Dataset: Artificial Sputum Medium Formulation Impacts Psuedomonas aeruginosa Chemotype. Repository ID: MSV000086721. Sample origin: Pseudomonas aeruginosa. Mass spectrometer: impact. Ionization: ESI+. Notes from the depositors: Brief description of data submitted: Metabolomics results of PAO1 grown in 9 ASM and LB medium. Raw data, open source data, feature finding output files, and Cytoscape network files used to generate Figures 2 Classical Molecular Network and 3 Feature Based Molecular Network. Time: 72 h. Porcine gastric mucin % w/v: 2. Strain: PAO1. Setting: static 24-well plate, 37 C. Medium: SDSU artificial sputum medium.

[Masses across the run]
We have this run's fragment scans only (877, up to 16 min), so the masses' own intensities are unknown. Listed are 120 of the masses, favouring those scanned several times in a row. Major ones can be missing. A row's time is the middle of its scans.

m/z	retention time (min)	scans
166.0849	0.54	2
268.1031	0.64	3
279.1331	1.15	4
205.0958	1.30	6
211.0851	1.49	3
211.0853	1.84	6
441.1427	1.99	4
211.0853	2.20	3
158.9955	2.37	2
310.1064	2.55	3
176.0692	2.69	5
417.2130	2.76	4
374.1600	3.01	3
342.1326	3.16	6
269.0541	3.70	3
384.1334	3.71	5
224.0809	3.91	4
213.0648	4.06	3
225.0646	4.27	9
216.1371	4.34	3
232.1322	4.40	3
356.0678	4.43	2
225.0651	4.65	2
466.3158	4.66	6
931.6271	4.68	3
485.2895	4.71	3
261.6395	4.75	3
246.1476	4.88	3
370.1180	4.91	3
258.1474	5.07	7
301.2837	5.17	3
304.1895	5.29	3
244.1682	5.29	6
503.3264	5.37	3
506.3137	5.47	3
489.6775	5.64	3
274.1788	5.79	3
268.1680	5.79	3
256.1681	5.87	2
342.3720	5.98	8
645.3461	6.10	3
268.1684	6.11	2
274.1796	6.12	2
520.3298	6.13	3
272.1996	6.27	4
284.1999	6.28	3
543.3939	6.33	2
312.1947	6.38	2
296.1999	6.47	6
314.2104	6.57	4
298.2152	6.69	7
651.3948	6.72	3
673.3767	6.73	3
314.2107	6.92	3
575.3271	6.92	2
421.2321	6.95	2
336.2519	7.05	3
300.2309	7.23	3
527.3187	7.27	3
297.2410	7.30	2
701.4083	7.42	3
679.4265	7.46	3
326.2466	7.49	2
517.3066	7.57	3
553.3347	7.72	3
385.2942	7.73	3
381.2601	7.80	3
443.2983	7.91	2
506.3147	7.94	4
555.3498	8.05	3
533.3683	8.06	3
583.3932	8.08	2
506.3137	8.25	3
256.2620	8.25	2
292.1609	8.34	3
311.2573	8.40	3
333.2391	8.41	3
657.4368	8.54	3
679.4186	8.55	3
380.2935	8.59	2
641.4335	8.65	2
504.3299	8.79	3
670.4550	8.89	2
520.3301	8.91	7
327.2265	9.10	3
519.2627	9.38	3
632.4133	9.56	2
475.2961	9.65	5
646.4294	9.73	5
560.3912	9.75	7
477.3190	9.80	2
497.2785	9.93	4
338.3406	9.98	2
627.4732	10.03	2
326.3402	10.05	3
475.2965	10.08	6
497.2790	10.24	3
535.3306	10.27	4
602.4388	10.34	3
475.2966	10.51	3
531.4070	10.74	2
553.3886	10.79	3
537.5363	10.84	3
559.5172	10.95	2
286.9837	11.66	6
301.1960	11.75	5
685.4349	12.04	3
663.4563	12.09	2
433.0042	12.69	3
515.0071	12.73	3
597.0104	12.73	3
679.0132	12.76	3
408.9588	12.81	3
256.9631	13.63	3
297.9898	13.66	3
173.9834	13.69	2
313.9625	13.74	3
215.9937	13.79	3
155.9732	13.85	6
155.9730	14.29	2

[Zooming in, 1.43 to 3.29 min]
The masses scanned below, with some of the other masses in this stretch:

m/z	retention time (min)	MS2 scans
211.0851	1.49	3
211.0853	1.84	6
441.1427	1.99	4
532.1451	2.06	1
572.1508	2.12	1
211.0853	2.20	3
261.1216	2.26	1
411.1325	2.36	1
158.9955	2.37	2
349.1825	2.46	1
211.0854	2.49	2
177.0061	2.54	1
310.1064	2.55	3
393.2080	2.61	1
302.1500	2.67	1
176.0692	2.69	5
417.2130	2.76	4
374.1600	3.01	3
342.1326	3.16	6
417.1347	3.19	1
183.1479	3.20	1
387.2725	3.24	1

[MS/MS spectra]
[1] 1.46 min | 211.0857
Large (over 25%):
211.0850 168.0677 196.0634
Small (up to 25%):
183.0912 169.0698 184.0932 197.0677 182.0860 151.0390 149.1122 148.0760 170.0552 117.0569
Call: Putatively Pyocyanin (C13H10N2O, [M+H]+): Cn1c2cccc(=O)c-2nc2ccccc21.
Assigned peaks:
- m/z 211.0850 precursor
- m/z 196.0634 C12H8N2O+•
- m/z 183.0912 C12H11N2+ loss of CO
- m/z 168.0677 C11H8N2+•

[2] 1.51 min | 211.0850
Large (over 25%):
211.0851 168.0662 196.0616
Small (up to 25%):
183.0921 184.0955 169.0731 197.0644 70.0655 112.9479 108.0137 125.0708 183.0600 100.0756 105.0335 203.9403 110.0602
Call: Putatively Pyocyanin (C13H10N2O, [M+H]+): Cn1c2cccc(=O)c-2nc2ccccc21.
Assigned peaks:
- m/z 211.0851 precursor
- m/z 196.0616 C12H8N2O+•
- m/z 168.0662 C11H8N2+•

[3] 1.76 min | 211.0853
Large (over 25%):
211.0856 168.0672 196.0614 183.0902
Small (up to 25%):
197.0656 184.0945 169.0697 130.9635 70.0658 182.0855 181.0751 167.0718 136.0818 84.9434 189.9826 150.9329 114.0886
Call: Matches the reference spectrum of Pyocyanin. Formula C13H10N2O, ion [M+H]+, structure Cn1c2cccc(=O)c-2nc2ccccc21.
Assigned peaks:
- m/z 211.0856 precursor
- m/z 196.0614 C12H8N2O+•
- m/z 183.0902 C12H11N2+ loss of CO
- m/z 181.0751 C12H9N2+ loss of CH2O
- m/z 168.0672 C11H8N2+•

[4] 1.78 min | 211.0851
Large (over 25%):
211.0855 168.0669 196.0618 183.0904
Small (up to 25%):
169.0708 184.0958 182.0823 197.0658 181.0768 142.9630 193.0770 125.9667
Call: Putatively Pyocyanin (C13H10N2O, [M+H]+): Cn1c2cccc(=O)c-2nc2ccccc21. Compound class: Organoheterocyclic compounds / Diazanaphthalenes.
Assigned peaks:
- m/z 211.0855 precursor
- m/z 196.0618 C12H8N2O+•
- m/z 183.0904 C12H11N2+ loss of CO
- m/z 168.0669 C11H8N2+•

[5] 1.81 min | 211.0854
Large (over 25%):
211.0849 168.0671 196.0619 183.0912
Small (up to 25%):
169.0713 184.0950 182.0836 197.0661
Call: [M+H]+, C13H10N2O, Cn1c2cccc(=O)c-2nc2ccccc21, Pyocyanin [level 2].
Assigned peaks:
- m/z 211.0849 precursor
- m/z 196.0619 C12H8N2O+•
- m/z 183.0912 C12H11N2+ loss of CO
- m/z 168.0671 C11H8N2+•

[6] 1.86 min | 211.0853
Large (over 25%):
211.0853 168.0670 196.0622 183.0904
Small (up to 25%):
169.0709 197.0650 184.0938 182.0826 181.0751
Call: Level 2: Pyocyanin | C13H10N2O | [M+H]+ | c1cccc2c1nc1c(=O)cccc-1n2C. Compound class: Organoheterocyclic compounds / Diazanaphthalenes.
Assigned peaks:
- m/z 211.0853 precursor
- m/z 196.0622 C12H8N2O+•
- m/z 183.0904 C12H11N2+ loss of CO
- m/z 181.0751 C12H9N2+ loss of CH2O
- m/z 168.0670 C11H8N2+•

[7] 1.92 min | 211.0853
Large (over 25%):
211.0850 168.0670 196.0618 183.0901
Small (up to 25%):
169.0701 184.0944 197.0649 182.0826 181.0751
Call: [M+H]+, C13H10N2O, c1ccc2c(c1)nc1c(=O)cccc-1n2C, Pyocyanin [level 2].
Assigned peaks:
- m/z 211.0850 precursor
- m/z 196.0618 C12H8N2O+•
- m/z 183.0901 C12H11N2+ loss of CO
- m/z 181.0751 C12H9N2+ loss of CH2O
- m/z 168.0670 C11H8N2+•

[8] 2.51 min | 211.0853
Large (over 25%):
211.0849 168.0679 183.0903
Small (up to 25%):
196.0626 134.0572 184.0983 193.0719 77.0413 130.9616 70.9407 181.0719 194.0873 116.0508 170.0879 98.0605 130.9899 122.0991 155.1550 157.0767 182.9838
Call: Likely formula C13H10N2O ([M+H]+, ion C13H11N2O+). (p = 0.90).
Assigned peaks:
- m/z 211.0849 precursor
- m/z 196.0626 C12H8N2O+•
- m/z 183.0903 C12H11N2+ loss of CO
- m/z 168.0679 C11H8N2+•
Structure candidates, most likely first:
- Pyocyanin, C[n+]1c2ccccc2nc2c([O-])cccc21 as [M+H]+, p=33%
- C[n+]1c2ccccc2nc2cc(O)ccc21 as [M]+, p=5%
- other, p=62%

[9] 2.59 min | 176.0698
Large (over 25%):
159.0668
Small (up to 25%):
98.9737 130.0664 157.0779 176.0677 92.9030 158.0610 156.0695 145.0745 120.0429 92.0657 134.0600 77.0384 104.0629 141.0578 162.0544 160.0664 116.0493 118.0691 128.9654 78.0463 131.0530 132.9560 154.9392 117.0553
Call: Likely formula C10H9NO2 ([M+H]+, ion C10H10NO2+). (p = 0.96).
Assigned peaks:
- m/z 176.0677 precursor
- m/z 162.0544 C9H8NO2+ loss of CH2
- m/z 159.0668 C10H9NO+•
- m/z 134.0600 C8H8NO+ loss of C2H2O
- m/z 120.0429 C7H6NO+ loss of C3H4O
- m/z 116.0493 C8H6N+ loss of C2H4O2
- m/z 77.0384 C6H5+ loss of C4H5NO2
Structure candidates for C10H9NO2 [M+H]+, most likely first:
- 6-Methoxyquinoline N-oxide, COc1ccc2c(ccc[n+]2[O-])c1, p=9%
- Cc1cc(O)c2ccccc2[n+]1[O-] (in silico), p=7%
- 2-methoxy-1-oxidoquinolin-1-ium, COc1ccc2ccccc2[n+]1[O-], p=3%
- other, p=81%

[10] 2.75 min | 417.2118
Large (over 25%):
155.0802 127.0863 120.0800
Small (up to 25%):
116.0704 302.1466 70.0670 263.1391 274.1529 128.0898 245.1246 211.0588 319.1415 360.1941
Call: Likely formula C21H28N4O5 ([M+H]+, ion C21H29N4O5+). (p = 0.96).
Assigned peaks:
- m/z 302.1466 C16H20N3O3+
- m/z 274.1529 C15H20N3O2+
- m/z 263.1391 C14H19N2O3+
- m/z 155.0802 C7H11N2O2+
- m/z 127.0863 C6H11N2O+
- m/z 120.0800 C8H10N+
- m/z 116.0704 C5H10NO2+
Structure candidates for C21H28N4O5 [M+H]+, most likely first:
- NCC(=O)N1CCCC1C(=O)NC(Cc1ccccc1)C(=O)N1CCCC1C(=O)O (in silico), p=21%
- other, p=79%

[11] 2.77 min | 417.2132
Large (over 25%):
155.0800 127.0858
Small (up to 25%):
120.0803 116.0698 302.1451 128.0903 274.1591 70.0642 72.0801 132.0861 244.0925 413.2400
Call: Likely formula C21H28N4O5 ([M+H]+, ion C21H29N4O5+). (p = 0.95). Likely class: Polypeptides.
Assigned peaks:
- m/z 274.1591 C20H20N+
- m/z 155.0800 C7H11N2O2+
- m/z 127.0858 C6H11N2O+
- m/z 120.0803 C8H10N+
- m/z 116.0698 C5H10NO2+
Structure candidates for C21H28N4O5 [M+H]+, most likely first:
- NCC(=O)N1CCCC1C(=O)NC(Cc1ccccc1)C(=O)N1CCCC1C(=O)O (in silico), p=21%
- other, p=79%

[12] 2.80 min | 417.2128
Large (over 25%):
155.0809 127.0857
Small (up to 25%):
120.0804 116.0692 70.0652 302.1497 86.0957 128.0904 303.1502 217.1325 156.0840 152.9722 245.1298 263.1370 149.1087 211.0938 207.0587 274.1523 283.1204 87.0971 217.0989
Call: Likely formula C21H28N4O5 ([M+H]+, ion C21H29N4O5+). (p = 0.96). Likely class: Polypeptides.
Assigned peaks:
- m/z 245.1298 C19H17+
- m/z 217.1325 C13H17N2O+
- m/z 155.0809 C7H11N2O2+
- m/z 127.0857 C6H11N2O+
- m/z 120.0804 C8H10N+
- m/z 116.0692 C5H10NO2+
- m/z 86.0957 C5H12N+
- m/z 70.0652 C4H8N+
Structure candidates for C21H28N4O5 [M+H]+, most likely first:
- NCC(=O)N1CCCC1C(=O)NC(Cc1ccccc1)C(=O)N1CCCC1C(=O)O (in silico), p=21%
- other, p=79%

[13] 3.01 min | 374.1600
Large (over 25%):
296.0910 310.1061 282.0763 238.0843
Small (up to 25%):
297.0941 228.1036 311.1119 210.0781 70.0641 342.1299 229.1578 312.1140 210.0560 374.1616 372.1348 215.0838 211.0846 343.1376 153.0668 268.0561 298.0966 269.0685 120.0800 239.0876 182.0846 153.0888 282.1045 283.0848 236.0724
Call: Likely formula C20H23NO6 ([M+H]+, ion C20H24NO6+). (p = 0.90).
Assigned peaks:
- m/z 374.1616 precursor
- m/z 342.1299 C19H20NO5+ loss of CH4O
- m/z 310.1061 C18H16NO4+
- m/z 296.0910 C17H14NO4+
- m/z 238.0843 C15H12NO2+
- m/z 229.1578 C16H21O+
- m/z 215.0838 C17H11+
- m/z 70.0641 C4H8N+

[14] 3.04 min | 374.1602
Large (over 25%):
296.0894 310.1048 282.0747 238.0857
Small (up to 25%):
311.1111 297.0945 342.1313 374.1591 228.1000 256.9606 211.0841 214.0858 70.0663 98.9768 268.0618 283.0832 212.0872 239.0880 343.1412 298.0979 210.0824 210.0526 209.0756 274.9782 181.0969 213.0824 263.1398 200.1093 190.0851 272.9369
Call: Likely formula C20H23NO6 ([M+H]+, ion C20H24NO6+). (p = 0.91).
Assigned peaks:
- m/z 374.1591 precursor
- m/z 342.1313 C19H20NO5+ loss of CH4O
- m/z 310.1048 C18H16NO4+
- m/z 296.0894 C17H14NO4+
- m/z 238.0857 C15H12NO2+
- m/z 228.1000 C14H14NO2+
- m/z 214.0858 C13H12NO2+

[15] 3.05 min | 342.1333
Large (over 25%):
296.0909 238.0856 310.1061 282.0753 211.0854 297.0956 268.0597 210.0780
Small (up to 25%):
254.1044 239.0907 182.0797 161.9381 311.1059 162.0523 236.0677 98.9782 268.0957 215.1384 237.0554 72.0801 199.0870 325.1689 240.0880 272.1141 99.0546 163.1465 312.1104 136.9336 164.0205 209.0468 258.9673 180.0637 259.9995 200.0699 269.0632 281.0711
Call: Ion formula C19H20NO5+; adduct and structure open. (p = 0.93).
Assigned peaks:
- m/z 310.1061 C18H16NO4+ loss of CH4O
- m/z 296.0909 C17H14NO4+ loss of C2H6O
- m/z 282.0753 C16H12NO4+ loss of C3H8O
- m/z 268.0957 C16H14NO3+ loss of C3H6O2
- m/z 268.0597 C15H10NO4+ loss of C4H10O
- m/z 238.0856 C15H12NO2+
- m/z 200.0699 C12H10NO2+
- m/z 182.0797 C9H12NO3+
- m/z 180.0637 C9H10NO3+
- m/z 72.0801 C4H10N+

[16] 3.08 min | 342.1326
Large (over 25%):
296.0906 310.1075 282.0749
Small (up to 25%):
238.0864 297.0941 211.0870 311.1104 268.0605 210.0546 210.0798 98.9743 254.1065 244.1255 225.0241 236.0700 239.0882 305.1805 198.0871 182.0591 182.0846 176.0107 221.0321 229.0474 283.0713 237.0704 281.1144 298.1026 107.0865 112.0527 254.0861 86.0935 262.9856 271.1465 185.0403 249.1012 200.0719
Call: Ion formula C19H20NO5+; adduct and structure open. (p = 0.98).
Assigned peaks:
- m/z 310.1075 C18H16NO4+ loss of CH4O
- m/z 296.0906 C17H14NO4+ loss of C2H6O
- m/z 282.0749 C16H12NO4+ loss of C3H8O
- m/z 268.0605 C15H10NO4+ loss of C4H10O
- m/z 238.0864 C15H12NO2+
- m/z 236.0700 C15H10NO2+
- m/z 210.0546 C13H8NO2+
- m/z 182.0591 C12H8NO+

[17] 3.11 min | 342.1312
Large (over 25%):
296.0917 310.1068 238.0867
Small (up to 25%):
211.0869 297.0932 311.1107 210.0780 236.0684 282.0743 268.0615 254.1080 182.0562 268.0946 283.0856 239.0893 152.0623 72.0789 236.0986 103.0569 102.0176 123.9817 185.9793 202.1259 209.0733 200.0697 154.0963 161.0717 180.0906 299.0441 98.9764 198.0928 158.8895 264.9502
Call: Ion formula C19H20NO5+; adduct and structure open. (p = 0.93).
Assigned peaks:
- m/z 310.1068 C18H16NO4+ loss of CH4O
- m/z 296.0917 C17H14NO4+ loss of C2H6O
- m/z 282.0743 C16H12NO4+ loss of C3H8O
- m/z 268.0946 C16H14NO3+ loss of C3H6O2
- m/z 238.0867 C15H12NO2+
- m/z 236.0684 C15H10NO2+

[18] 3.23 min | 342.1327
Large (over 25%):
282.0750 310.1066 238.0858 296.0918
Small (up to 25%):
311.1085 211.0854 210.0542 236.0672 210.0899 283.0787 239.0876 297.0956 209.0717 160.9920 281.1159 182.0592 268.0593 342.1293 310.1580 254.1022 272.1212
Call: Ion formula C19H20NO5+; adduct and structure open. (p = 0.98).
Assigned peaks:
- m/z 342.1293 precursor
- m/z 310.1066 C18H16NO4+ loss of CH4O
- m/z 296.0918 C17H14NO4+ loss of C2H6O
- m/z 282.0750 C16H12NO4+ loss of C3H8O
- m/z 281.1159 C18H17O3+ loss of CH3NO2
- m/z 268.0593 C15H10NO4+ loss of C4H10O
- m/z 238.0858 C15H12NO2+
- m/z 236.0672 C12H12O5+•
- m/z 210.0899 C14H12NO+
- m/z 210.0542 C13H8NO2+
- m/z 182.0592 C12H8NO+

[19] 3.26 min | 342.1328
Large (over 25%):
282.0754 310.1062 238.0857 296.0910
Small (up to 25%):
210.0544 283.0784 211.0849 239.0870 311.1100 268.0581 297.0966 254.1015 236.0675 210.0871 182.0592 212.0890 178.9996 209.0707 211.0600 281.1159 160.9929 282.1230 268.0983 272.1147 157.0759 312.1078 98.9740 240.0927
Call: Ion formula C19H20NO5+; adduct and structure open. (p = 0.98).
Assigned peaks:
- m/z 310.1062 C18H16NO4+ loss of CH4O
- m/z 296.0910 C17H14NO4+ loss of C2H6O
- m/z 282.0754 C16H12NO4+ loss of C3H8O
- m/z 281.1159 C18H17O3+ loss of CH3NO2
- m/z 268.0581 C15H10NO4+ loss of C4H10O
- m/z 254.1015 C12H16NO5+ loss of C7H4
- m/z 238.0857 C15H12NO2+
- m/z 210.0544 C13H8NO2+
- m/z 182.0592 C12H8NO+

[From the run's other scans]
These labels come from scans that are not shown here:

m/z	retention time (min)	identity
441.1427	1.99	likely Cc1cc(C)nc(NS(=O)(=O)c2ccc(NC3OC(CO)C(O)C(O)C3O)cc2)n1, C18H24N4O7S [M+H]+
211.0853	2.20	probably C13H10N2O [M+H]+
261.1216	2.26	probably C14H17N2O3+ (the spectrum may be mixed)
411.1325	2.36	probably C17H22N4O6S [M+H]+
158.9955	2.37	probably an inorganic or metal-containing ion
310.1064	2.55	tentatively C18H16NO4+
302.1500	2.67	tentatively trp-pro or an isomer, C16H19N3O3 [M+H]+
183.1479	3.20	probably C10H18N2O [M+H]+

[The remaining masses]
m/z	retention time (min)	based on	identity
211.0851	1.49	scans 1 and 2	putatively Pyocyanin, C13H10N2O [M+H]+
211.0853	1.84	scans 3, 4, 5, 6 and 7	putatively Pyocyanin, C13H10N2O [M+H]+
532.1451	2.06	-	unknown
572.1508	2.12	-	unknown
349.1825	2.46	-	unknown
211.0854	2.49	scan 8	probably C13H10N2O [M+H]+
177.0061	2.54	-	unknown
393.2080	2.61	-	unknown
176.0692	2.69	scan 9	probably C10H9NO2 [M+H]+
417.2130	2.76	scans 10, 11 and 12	probably C21H28N4O5 [M+H]+
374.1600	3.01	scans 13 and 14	probably C20H23NO6 [M+H]+
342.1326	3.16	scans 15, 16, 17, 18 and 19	C19H20NO5+
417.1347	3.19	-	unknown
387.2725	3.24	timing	probably [2M+Na]+ of the molecule that gives 183.1479 (C10H18N2O)

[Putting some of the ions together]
- At 3.20 min, 2 masses probably come from one molecule, C10H18N2O: 183.1479 [M+H]+ and 387.2725 [2M+Na]+.